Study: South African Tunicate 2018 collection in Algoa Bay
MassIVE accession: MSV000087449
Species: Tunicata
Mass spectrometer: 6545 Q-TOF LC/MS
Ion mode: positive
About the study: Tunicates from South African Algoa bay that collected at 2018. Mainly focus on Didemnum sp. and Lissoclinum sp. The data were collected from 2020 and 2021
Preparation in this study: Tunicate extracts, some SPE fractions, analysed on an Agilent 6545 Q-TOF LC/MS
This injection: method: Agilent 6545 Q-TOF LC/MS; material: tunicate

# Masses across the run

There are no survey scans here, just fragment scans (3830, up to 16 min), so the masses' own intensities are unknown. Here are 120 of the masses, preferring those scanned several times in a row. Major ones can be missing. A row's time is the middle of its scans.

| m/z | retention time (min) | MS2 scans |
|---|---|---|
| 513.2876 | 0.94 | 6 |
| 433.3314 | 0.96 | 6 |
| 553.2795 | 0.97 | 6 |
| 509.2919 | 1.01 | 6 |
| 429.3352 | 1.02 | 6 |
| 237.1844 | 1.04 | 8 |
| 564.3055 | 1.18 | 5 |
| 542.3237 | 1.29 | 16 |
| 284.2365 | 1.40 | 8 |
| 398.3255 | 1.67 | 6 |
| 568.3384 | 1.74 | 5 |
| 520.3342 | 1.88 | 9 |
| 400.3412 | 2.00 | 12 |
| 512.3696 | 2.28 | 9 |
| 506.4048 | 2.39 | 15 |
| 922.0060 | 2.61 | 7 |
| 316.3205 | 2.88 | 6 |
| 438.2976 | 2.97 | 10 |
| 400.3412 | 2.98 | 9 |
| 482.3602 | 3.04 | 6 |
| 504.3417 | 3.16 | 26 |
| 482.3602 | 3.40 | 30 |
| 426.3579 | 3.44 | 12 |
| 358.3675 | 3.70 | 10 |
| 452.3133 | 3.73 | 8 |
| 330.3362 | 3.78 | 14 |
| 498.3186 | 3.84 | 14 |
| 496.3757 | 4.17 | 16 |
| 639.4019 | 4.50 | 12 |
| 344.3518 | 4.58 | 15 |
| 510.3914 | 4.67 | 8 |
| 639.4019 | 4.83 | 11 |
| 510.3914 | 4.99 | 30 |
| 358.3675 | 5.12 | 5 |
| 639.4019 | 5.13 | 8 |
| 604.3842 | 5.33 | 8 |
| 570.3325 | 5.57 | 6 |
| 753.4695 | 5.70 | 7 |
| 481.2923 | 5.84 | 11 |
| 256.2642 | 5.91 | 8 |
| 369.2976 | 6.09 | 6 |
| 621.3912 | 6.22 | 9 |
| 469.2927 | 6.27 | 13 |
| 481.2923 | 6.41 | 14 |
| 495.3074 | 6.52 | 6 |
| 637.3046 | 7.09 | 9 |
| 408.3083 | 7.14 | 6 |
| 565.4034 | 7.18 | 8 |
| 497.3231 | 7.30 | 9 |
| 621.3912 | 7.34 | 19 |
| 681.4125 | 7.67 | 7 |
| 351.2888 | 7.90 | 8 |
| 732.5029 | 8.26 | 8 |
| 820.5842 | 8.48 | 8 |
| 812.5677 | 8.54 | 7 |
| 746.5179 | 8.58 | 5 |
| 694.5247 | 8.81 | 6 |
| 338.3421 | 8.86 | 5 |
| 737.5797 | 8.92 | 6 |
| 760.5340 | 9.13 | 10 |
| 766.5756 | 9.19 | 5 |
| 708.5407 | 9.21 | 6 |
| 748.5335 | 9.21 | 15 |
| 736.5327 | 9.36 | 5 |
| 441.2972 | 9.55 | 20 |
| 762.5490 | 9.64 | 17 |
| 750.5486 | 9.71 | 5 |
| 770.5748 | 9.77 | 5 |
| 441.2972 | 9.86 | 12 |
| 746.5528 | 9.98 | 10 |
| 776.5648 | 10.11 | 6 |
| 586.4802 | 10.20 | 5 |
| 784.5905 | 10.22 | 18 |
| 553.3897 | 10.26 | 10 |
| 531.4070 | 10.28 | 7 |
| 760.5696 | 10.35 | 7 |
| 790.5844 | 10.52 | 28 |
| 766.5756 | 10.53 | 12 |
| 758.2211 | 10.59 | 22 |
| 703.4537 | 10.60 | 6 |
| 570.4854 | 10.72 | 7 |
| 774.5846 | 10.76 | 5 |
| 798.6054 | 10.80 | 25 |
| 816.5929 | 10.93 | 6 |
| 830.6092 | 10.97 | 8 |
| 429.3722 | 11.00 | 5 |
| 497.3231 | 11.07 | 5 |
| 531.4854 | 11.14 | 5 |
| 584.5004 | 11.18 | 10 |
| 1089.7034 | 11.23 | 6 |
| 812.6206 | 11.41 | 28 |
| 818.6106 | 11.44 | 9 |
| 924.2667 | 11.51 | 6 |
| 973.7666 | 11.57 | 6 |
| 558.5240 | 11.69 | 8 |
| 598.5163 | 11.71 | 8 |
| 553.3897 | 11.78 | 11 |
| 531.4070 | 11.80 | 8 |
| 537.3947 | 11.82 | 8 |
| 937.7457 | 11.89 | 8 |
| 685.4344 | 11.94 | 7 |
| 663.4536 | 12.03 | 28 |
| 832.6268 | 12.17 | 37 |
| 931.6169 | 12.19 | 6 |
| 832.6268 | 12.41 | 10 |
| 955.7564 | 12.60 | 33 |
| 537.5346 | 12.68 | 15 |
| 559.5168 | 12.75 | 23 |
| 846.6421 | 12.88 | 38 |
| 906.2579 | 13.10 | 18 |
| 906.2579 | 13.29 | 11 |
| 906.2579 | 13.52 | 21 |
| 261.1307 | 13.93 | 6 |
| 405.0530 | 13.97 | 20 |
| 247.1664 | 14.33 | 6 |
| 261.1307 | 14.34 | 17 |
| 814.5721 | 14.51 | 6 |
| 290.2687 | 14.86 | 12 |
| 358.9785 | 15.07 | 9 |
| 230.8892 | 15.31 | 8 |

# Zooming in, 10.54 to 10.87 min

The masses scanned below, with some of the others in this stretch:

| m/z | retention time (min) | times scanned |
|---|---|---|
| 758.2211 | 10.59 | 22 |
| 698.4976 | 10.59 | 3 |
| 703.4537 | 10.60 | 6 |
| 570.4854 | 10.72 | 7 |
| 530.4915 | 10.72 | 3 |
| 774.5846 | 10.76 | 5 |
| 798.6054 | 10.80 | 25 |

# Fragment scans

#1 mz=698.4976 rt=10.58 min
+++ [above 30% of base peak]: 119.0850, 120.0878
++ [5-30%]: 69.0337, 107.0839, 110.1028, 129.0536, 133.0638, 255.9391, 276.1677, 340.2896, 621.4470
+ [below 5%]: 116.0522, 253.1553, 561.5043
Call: Tentative composition C42H68NO7+. A better scan would help confirm this. (p = 0.74).
Annotated peaks:
  133.0638: C9H9O+
  129.0536: C6H9O3+
  119.0850: C9H11+
  69.0337: C4H5O+

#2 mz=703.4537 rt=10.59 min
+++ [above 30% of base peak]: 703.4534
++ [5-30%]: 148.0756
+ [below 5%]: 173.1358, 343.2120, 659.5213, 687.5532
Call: Tentative composition C42H64NaO7+. A better scan would help confirm this.

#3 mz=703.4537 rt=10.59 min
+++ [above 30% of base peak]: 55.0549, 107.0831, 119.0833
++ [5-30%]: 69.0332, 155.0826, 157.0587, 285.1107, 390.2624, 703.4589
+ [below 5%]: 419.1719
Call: Likely formula C42H64O7 ([M+Na]+, ion C42H64NaO7+). A better scan would help confirm this. (p = 0.75).
Structure candidates for C42H64O7 [M+Na]+, most likely first:
  CCCCCCCCCCCCCCCCCC(=O)OCC(O)C1OC(c2ccc(C)c(C)c2)OC2COC(c3ccc(C)c(C)c3)OC21 (0.35)
  something else (0.65)
Annotated peaks:
  703.4589: C42H64NaO7+ (precursor)
  69.0332: C4H5O+
  55.0549: C4H7+

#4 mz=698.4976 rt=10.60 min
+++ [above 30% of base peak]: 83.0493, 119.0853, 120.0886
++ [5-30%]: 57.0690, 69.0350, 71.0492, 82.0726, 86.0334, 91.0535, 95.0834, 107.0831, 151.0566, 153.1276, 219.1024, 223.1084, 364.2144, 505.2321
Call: Appears at about the same time as scan 3, and the two masses fit one molecule, C42H64O7, as [M+Na]+ there and [M+NH4]+ here. The ion is then C42H68NO7+.
Annotated peaks:
  219.1024: C13H15O3+
  153.1276: C10H17O+
  119.0853: C9H11+
  91.0535: C7H7+
  83.0493: C5H7O+
  71.0492: C4H7O+
  57.0690: C4H9+

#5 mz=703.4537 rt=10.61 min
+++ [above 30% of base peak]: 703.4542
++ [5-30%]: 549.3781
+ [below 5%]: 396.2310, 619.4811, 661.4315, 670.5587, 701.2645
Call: Tentative composition C42H64NaO7+. A better scan would help confirm this.

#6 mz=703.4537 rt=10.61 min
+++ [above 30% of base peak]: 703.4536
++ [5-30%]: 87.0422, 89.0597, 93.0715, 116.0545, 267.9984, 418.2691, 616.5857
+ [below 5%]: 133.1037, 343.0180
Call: Likely formula C42H64O7 ([M+Na]+, ion C42H64NaO7+). A better scan would help confirm this. (p = 0.76).
Structure candidates for C42H64O7 [M+Na]+, most likely first:
  CCCCCCCCCCCCCCCCCC(=O)OCC(O)C1OC(c2ccc(C)c(C)c2)OC2COC(c3ccc(C)c(C)c3)OC21 (0.35)
  something else (0.65)

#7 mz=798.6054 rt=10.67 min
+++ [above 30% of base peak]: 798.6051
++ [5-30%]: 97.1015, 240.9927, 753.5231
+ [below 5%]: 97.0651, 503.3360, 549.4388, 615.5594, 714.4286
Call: By mass alone: 97.1015 C7H13+, 97.0651 C6H9O+.

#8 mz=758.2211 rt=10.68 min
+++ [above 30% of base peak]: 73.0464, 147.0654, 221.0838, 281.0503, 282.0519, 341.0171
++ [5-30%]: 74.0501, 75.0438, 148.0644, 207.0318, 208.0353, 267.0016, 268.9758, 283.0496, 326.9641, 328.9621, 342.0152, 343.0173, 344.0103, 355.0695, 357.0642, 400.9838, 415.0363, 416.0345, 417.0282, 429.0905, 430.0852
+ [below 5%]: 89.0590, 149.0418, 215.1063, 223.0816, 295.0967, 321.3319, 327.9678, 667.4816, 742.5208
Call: Likely siloxane background ion. (p = 0.95)

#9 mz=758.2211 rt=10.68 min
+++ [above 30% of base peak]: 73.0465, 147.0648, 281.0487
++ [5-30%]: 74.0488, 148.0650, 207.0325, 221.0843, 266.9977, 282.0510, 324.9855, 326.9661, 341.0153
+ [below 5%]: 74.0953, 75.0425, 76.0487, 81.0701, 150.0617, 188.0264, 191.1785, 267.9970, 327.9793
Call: Likely siloxane background ion. (p = 0.95)

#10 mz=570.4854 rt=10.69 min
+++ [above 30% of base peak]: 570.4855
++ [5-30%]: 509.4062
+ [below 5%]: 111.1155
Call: Tentative composition C35H65NNaO3+. Another ion of the same compound would help confirm this.

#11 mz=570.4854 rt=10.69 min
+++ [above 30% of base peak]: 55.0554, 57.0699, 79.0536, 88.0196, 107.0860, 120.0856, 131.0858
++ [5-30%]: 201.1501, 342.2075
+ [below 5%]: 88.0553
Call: Tentative composition C35H65NNaO3+. Another ion of the same compound would help confirm this.

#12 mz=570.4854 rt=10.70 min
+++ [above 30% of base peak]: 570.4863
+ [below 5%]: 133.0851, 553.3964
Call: Tentative composition C35H65NNaO3+. Another ion of the same compound would help confirm this. (p = 0.75)

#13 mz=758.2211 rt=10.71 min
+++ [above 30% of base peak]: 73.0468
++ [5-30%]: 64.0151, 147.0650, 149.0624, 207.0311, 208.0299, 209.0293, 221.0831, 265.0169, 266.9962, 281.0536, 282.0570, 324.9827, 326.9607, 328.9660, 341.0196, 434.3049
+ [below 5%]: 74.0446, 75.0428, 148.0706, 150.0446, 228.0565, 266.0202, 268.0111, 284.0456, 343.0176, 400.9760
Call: Likely siloxane background ion. (p = 0.95)

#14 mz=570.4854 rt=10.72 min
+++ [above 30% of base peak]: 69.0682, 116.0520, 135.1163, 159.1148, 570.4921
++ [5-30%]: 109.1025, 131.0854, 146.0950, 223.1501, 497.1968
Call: By mass alone: 135.1163 C10H15+, 131.0854 C10H11+.

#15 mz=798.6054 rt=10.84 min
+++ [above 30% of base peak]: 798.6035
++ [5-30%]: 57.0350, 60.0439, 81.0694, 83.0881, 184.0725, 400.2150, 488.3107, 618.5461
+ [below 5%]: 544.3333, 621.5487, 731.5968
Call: Formula only (level 4): ion C45H85NO8P+; adduct uncertain.
Annotated peaks:
  798.6035: C45H85NO8P+ (precursor)
  731.5968: C42H84O7P+ (C3HNO lost)
  618.5461: C39H72NO4+
  488.3107: C25H47NO6P+
  400.2150: C24H33O3P+•
  184.0725: C5H15NO4P+
  81.0694: C6H9+
  60.0439: C2H6NO+

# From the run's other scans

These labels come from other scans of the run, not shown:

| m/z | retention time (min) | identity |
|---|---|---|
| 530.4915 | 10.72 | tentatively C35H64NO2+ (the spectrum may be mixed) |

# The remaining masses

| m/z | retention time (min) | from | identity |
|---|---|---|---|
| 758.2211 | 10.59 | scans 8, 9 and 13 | probably a siloxane background ion |
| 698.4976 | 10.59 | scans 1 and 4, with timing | probably [M+NH4]+ of the molecule that gives 703.4537 (C42H64O7) |
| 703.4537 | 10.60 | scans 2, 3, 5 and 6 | probably C42H64O7 [M+Na]+ |
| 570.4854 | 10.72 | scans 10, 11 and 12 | tentatively C35H65NNaO3+ |
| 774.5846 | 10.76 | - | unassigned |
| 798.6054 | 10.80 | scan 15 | C45H85NO8P+ |

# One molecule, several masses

- At 10.60 min, 2 masses probably come from one molecule, C42H64O7: 703.4537 [M+Na]+ and 698.4976 [M+NH4]+.